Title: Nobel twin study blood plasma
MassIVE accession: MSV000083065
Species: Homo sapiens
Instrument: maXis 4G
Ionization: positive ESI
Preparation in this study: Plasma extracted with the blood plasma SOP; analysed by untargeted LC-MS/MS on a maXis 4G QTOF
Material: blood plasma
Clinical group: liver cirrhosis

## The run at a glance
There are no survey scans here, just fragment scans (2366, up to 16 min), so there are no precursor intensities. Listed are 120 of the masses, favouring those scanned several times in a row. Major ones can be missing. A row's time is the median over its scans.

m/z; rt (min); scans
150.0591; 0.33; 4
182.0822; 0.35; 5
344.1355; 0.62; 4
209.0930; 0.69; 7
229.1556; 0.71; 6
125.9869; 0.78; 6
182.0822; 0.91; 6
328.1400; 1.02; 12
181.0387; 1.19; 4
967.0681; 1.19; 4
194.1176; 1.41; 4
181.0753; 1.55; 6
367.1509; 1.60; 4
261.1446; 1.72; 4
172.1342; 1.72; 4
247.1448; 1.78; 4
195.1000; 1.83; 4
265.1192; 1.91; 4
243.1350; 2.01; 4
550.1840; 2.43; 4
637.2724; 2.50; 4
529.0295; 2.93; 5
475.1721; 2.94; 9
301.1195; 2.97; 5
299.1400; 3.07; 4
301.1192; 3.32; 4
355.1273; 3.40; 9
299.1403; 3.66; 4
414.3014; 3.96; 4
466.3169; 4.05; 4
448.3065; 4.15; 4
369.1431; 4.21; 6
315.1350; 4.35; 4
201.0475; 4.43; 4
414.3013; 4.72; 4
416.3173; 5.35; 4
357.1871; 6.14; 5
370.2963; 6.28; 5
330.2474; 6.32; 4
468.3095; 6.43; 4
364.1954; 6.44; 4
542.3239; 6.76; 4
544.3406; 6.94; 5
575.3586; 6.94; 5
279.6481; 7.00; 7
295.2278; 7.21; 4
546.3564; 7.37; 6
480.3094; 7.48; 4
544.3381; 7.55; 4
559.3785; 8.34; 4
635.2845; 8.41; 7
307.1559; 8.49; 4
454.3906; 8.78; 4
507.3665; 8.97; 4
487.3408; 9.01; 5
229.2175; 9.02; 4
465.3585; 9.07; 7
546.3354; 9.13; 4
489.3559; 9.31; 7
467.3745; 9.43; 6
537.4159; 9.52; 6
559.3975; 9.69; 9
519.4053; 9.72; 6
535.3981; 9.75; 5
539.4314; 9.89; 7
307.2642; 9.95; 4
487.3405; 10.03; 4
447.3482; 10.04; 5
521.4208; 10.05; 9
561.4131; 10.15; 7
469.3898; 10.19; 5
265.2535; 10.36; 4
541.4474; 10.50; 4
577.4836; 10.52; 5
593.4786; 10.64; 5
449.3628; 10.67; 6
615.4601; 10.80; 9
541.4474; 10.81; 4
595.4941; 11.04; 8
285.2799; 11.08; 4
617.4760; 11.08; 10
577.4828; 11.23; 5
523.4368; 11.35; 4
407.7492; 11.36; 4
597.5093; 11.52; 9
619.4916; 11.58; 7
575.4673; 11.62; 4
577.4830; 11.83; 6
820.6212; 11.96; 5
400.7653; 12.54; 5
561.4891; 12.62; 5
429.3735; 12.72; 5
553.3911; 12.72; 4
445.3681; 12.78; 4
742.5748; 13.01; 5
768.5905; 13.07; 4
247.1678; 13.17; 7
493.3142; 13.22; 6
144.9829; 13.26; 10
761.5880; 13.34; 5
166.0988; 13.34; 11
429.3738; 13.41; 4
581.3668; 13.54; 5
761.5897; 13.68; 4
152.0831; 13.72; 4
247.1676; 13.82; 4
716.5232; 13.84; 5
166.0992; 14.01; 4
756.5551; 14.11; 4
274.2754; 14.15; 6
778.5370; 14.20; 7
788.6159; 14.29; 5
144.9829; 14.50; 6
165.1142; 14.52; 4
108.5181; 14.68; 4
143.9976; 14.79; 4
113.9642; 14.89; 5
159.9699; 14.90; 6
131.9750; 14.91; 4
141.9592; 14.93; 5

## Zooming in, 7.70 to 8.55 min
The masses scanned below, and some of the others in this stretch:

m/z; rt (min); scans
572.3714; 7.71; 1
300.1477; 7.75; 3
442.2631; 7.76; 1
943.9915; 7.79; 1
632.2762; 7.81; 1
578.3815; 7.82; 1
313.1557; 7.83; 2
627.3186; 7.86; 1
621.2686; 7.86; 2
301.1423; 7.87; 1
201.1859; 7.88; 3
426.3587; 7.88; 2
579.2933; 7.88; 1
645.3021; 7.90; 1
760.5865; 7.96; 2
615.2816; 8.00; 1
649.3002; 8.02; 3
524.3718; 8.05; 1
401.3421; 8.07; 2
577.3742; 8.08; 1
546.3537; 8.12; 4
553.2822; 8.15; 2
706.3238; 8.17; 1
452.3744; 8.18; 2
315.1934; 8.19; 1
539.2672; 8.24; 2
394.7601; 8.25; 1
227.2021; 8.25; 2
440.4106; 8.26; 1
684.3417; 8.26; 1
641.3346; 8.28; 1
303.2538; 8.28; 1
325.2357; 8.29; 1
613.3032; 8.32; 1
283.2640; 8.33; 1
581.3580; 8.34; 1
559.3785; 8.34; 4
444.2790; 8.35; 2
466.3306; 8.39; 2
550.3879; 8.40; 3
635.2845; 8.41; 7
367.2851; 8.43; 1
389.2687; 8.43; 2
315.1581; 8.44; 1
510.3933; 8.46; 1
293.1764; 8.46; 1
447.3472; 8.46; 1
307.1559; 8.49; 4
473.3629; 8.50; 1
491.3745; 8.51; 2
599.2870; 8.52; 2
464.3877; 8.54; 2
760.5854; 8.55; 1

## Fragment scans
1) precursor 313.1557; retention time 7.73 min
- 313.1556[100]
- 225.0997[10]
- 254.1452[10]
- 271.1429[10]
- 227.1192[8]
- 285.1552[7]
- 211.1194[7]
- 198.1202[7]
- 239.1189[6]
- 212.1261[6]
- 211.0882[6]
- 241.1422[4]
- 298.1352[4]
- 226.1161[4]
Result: Assigned ions: 239.1189 C15H15N2O+, 227.1192 C14H15N2O+, 211.0882 C13H11N2O+. Likely formula C18H20N2O3 ([M+H]+, ion C18H21N2O3+).

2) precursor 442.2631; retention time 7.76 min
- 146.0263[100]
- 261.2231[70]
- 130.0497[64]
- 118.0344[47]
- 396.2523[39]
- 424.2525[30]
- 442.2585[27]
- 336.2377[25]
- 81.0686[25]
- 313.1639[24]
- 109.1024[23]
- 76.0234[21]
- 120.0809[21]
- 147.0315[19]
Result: Precursor loses H2O to 424.2525. Ion formula probably C23H40NO5S+.

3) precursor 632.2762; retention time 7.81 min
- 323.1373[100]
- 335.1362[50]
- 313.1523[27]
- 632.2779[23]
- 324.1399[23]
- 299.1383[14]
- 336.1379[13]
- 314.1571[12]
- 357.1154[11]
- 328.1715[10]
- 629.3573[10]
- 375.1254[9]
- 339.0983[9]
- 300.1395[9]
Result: Ion formula probably C36H39N3NaO6+. This ion alone may not settle the call.

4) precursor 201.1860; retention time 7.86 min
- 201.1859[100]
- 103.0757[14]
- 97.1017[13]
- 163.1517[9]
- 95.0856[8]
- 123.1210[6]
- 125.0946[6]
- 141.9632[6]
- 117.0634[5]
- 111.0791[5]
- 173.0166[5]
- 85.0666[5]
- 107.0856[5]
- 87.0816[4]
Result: Assigned ions: 103.0757 C5H11O2+, 97.1017 C7H13+, 95.0856 C7H11+. Ion formula C12H25O2+; adduct and structure open.

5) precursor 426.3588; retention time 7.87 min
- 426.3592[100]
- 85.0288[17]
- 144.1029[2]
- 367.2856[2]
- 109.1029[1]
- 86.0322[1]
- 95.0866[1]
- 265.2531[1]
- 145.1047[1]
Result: Ion formula C25H48NO4+; adduct and structure open. Likely class: Fatty Acyls.

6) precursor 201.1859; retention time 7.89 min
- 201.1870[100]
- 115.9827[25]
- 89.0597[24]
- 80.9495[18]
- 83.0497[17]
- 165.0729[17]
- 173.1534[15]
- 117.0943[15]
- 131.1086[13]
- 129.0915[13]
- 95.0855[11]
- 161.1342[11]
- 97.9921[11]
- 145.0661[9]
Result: Ion formula probably C12H25O2+.

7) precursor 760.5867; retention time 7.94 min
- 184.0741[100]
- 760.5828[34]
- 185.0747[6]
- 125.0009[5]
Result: Fragments are those of a phosphatidylcholine. Mass fits PC 34:1, C42H82NO8P, as [M+H]+.

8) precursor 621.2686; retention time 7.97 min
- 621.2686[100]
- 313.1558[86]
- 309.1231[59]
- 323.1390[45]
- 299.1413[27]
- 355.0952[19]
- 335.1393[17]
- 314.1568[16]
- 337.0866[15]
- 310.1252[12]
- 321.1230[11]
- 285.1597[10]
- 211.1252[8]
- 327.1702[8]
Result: Likely formula C34H38N4O6 ([M+Na]+, ion C34H38N4NaO6+). This ion alone may not settle the call.

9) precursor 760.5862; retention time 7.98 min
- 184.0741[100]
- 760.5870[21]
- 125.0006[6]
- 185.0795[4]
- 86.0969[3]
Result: Peaks explained: 184.0741 C5H15NO4P+, 125.0006 C2H6O4P+. Fragments are those of a phosphatidylcholine. Mass fits PC 34:1, C42H82NO8P, as [M+H]+.

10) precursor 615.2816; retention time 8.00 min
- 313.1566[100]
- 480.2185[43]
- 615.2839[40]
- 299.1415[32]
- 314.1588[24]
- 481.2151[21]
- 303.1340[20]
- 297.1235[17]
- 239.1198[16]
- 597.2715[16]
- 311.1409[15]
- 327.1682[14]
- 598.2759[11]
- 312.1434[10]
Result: Precursor loses H2O to 597.2715. Ion formula probably C34H39N4O7+.

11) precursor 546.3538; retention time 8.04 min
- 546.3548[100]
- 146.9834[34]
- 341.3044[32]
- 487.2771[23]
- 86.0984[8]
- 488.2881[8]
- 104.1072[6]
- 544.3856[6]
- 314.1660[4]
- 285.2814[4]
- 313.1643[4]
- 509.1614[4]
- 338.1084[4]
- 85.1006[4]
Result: Likely formula C26H54NO7P ([M+Na]+, ion C26H54NNaO7P+).

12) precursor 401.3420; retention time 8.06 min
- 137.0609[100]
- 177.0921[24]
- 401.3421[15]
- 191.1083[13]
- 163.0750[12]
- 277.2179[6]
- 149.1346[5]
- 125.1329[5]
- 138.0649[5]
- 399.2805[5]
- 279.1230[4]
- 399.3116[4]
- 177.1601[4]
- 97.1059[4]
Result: Likely formula C27H44O2 ([M+H]+, ion C27H45O2+).
Ranked candidates for C27H44O2 [M+H]+:
2,8-dimethyl-2-(4,8,12-trimethyltridecyl)chromen-6-ol, Cc1cc(O)cc2c1OC(C)(CCCC(C)CCCC(C)CCCC(C)C)C=C2 15%
CC(=CCCC1(C)CCc2cc(O)cc(C)c2O1)CCCC(C)CCCC(C)C 13%
CC(=CCCC(C)CCCC1(C)CCc2cc(O)cc(C)c2O1)CCCC(C)C 12%
CC(C)=CCCC(C)CCCC(C)CCCC1(C)CCc2cc(O)cc(C)c2O1 6%
not listed 54%

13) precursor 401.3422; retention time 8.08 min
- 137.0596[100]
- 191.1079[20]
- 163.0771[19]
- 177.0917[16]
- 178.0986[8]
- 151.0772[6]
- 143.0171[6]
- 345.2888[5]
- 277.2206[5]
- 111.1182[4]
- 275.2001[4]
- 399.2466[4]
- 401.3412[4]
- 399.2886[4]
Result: Likely formula C27H44O2 ([M+H]+, ion C27H45O2+). A better scan would help confirm this.
Ranked candidates for C27H44O2 [M+H]+:
2,8-dimethyl-2-(4,8,12-trimethyltridecyl)chromen-6-ol, Cc1cc(O)cc2c1OC(C)(CCCC(C)CCCC(C)CCCC(C)C)C=C2 13%
CC(=CCCC1(C)CCc2cc(O)cc(C)c2O1)CCCC(C)CCCC(C)C 12%
CC(=CCCC(C)CCCC1(C)CCc2cc(O)cc(C)c2O1)CCCC(C)C 11%
CC(C)=CCCC(C)CCCC(C)CCCC1(C)CCc2cc(O)cc(C)c2O1 5%
not listed 59%

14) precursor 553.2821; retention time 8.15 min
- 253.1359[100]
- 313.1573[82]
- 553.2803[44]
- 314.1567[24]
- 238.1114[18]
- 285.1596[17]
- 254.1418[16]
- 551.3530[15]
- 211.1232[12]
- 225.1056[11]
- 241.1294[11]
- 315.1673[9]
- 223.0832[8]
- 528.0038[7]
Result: Ion formula probably C33H37N4O4+.

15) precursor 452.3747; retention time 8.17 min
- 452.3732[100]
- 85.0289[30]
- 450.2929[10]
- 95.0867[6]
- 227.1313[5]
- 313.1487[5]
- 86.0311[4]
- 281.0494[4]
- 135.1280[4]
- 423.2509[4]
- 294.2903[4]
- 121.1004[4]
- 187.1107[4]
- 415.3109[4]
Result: Fragments: 95.0867 C7H11+, 85.0289 C4H5O2+. Ion formula probably C27H50NO4+.

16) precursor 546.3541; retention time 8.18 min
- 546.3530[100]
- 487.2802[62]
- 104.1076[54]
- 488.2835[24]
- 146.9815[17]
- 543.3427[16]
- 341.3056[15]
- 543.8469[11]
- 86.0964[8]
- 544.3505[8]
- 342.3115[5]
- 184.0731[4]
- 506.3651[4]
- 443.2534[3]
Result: [M+Na]+ of LPC 18:0, C26H54NO7P.

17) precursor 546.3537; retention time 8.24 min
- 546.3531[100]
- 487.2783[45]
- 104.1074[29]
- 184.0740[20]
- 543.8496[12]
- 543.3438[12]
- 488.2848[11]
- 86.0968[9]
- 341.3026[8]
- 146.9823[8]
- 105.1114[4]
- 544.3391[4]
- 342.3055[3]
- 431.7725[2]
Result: Assigned product ions: 146.9823 C2H5NaO4P+, 104.1074 C5H14NO+, 86.0968 C5H12N+. Ion formula C26H54NNaO7P+; adduct and structure open.

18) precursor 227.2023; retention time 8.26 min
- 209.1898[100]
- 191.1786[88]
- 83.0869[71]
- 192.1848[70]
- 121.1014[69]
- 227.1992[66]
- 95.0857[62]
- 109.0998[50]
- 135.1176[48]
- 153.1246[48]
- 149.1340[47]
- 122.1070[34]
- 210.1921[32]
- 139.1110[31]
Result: Fragments with one fitting formula: 95.0857 C7H11+, 83.0869 C6H11+. Formula: undetermined. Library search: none.

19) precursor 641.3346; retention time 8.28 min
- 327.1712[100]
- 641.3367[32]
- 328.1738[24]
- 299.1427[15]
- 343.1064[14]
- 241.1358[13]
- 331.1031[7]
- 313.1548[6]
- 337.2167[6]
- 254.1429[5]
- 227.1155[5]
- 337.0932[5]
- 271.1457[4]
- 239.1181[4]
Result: Fragment formulas: 343.1064 C16H15N4O5+, 327.1712 C19H23N2O3+, 313.1548 C18H21N2O3+, 241.1358 C15H17N2O+. Likely formula C37H44N4O6 ([M+H]+, ion C37H45N4O6+).
Ranked candidates for C37H44N4O6 [M+H]+:
C=CC1=C(C)C(=O)NC1=Cc1[nH]c(Cc2[nH]c(C=C3NC(=O)C(C)=C3C=C)c(C)c2CC(C)(C)C(=O)O)c(CC(C)(C)C(=O)O)c1C 33%
C=C=c1c(C)c(O)[nH]c1=Cc1[nH]c(Cc2[nH]c(C=c3[nH]c(O)c(C)c3=C=C)c(C)c2CC(C)(C)C(=O)O)c(CC(C)(C)C(=O)O)c1C 10%
not listed 57%

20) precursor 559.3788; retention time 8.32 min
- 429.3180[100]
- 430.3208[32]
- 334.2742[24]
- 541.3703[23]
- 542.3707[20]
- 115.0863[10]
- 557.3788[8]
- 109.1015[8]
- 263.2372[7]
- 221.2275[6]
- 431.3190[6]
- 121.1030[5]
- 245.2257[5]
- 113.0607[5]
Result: Precursor loses H2O to 541.3703. Tentative formulas, best first: C29H55N2O6S+ 0.67. If right, neutral C29H54N2O6S, [M+H]+. Assuming C29H55N2O6S+: fragment formulas: 541.3703 C29H53N2O5S+, 334.2742 C21H36NO2+. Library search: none.

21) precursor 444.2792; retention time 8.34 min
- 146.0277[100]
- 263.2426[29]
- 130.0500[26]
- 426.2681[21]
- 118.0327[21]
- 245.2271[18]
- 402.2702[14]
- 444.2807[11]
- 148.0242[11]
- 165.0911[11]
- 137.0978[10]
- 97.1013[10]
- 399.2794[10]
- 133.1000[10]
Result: Precursor loses H2O to 426.2681, C2H2O to 402.2702. Ion formula probably C23H42NO5S+.

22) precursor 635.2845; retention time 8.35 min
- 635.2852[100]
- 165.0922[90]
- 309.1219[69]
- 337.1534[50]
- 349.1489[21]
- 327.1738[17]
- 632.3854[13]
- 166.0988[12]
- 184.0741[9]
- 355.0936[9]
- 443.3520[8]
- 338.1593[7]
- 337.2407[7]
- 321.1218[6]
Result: Ion formula probably C35H40N4NaO6+. This ion alone may not settle the call.

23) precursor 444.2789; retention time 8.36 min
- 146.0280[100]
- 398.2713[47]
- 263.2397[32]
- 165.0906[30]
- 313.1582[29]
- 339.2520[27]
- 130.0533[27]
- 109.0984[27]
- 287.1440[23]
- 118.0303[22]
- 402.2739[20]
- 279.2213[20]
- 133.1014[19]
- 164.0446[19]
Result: Fragments with one fitting formula: 133.1014 C10H13+. Formula: undetermined. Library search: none.

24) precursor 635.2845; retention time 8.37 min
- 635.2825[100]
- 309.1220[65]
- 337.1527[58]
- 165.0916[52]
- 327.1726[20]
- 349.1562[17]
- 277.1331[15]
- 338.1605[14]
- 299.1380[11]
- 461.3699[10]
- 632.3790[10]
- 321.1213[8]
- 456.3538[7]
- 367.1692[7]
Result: Ion formula probably C35H40N4NaO6+. This ion alone may not settle the call.

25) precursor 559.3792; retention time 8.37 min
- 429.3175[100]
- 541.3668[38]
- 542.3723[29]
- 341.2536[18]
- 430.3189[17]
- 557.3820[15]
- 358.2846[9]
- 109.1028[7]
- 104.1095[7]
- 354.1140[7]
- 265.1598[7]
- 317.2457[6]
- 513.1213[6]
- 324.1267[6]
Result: Tentative formulas, best first: C29H55N2O6S+ 0.47. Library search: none.

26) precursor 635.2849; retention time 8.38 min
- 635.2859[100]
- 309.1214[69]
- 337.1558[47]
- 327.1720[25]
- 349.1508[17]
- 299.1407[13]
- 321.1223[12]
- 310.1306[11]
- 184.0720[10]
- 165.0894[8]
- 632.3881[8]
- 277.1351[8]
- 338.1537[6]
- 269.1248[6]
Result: Ion formula probably C35H40N4NaO6+. This ion alone may not settle the call.

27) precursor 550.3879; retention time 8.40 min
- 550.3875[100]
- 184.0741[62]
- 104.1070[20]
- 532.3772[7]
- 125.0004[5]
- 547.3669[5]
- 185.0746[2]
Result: Assigned product ions: 532.3772 C28H55NO6P+, 184.0741 C5H15NO4P+, 125.0004 C2H6O4P+, 104.1070 C5H14NO+. Lipid: LPC 20:1 (C28H56NO7P, [M+H]+).

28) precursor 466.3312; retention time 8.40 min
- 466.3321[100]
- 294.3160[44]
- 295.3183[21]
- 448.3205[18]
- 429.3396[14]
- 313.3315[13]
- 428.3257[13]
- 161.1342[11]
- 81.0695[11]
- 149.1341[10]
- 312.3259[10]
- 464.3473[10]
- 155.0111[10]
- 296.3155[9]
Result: Precursor loses H2O to 448.3205. Ion formula probably C23H49NO6P+.

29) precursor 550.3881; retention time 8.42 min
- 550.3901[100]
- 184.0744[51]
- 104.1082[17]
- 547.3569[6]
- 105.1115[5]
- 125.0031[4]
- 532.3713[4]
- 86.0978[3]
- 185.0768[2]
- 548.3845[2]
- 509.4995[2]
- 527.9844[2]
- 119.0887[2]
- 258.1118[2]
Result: Level 3: LPC 20:1 | C28H56NO7P | [M+H]+.

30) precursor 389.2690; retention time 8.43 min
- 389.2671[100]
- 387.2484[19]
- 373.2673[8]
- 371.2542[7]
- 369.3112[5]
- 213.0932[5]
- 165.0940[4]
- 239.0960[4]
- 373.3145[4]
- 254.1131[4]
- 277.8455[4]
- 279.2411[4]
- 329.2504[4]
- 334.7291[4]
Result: Ion formula probably C22H38NaO4+. This ion alone may not settle the call.

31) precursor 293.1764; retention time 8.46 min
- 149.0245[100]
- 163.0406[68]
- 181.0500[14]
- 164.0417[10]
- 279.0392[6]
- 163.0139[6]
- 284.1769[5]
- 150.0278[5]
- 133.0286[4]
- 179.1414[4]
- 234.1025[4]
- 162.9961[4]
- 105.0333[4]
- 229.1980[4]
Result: Likely formula C17H24O4 ([M+H]+, ion C17H25O4+). Likely class: Benzene and substituted derivatives.

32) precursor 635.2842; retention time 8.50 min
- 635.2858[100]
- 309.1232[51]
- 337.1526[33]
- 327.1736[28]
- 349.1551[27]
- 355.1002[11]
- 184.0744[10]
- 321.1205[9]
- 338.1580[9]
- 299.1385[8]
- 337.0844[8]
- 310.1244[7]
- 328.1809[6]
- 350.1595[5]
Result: Likely formula C35H40N4O6 ([M+Na]+, ion C35H40N4NaO6+). Likely class: Tetrapyrroles and derivatives. This ion alone may not settle the call.

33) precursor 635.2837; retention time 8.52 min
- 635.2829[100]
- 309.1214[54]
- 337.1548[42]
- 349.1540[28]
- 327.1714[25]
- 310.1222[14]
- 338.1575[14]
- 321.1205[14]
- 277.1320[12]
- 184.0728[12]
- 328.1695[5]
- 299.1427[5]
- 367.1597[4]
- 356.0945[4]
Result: Ion formula probably C35H40N4NaO6+. This ion alone may not settle the call.

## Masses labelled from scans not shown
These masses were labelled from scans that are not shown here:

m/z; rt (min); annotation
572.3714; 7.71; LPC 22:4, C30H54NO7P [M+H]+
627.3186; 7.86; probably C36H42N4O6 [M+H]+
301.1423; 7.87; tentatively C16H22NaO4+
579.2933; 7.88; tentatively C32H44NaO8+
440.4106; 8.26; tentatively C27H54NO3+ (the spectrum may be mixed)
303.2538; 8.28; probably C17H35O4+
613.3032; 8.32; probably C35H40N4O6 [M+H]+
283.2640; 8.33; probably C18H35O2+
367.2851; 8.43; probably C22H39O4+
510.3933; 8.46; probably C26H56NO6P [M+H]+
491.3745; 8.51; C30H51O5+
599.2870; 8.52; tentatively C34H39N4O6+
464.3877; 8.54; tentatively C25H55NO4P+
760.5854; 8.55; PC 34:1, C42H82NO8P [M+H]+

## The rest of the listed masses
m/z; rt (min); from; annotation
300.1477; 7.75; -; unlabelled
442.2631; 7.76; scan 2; tentatively C23H40NO5S+
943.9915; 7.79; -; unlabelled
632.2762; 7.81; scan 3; tentatively C36H39N3NaO6+
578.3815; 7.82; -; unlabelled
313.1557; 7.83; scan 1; probably C18H20N2O3 [M+H]+
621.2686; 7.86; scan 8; probably C34H38N4O6 [M+Na]+
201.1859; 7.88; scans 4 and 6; probably C12H25O2+
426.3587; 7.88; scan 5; C25H48NO4+
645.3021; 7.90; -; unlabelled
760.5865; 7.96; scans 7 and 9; PC 34:1, C42H82NO8P [M+H]+
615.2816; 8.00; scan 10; tentatively C34H39N4O7+
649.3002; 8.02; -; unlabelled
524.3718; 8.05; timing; probably [M+H]+ of the molecule that gives 546.3537 (LPC 18:0)
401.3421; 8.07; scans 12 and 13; probably C27H44O2 [M+H]+
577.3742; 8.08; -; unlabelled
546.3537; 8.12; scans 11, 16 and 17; LPC 18:0, C26H54NO7P [M+Na]+
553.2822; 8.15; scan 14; tentatively C33H37N4O4+
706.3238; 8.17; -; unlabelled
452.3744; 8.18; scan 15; tentatively C27H50NO4+
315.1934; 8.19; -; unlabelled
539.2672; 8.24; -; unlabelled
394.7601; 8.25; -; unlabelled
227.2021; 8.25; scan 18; unlabelled
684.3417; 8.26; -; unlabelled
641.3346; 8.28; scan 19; probably C37H44N4O6 [M+H]+
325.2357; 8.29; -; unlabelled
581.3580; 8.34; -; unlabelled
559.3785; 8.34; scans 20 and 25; unlabelled
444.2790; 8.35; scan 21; tentatively C23H42NO5S+
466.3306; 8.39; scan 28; tentatively C23H49NO6P+
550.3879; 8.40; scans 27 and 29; LPC 20:1, C28H56NO7P [M+H]+
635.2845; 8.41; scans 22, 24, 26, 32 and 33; probably C35H40N4O6 [M+Na]+
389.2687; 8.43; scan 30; tentatively C22H38NaO4+
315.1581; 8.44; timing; probably [M+Na]+ of the molecule that gives 293.1764 (C17H24O4)
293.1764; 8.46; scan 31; probably C17H24O4 [M+H]+
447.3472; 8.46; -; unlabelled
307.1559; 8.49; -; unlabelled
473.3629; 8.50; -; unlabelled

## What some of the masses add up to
- At 8.12 min, 2 masses probably come from one molecule, LPC 18:0 (C26H54NO7P): 546.3537 [M+Na]+ and 524.3718 [M+H]+.
- At 8.46 min, 2 masses probably come from one molecule, C17H24O4: 293.1764 [M+H]+ and 315.1581 [M+Na]+.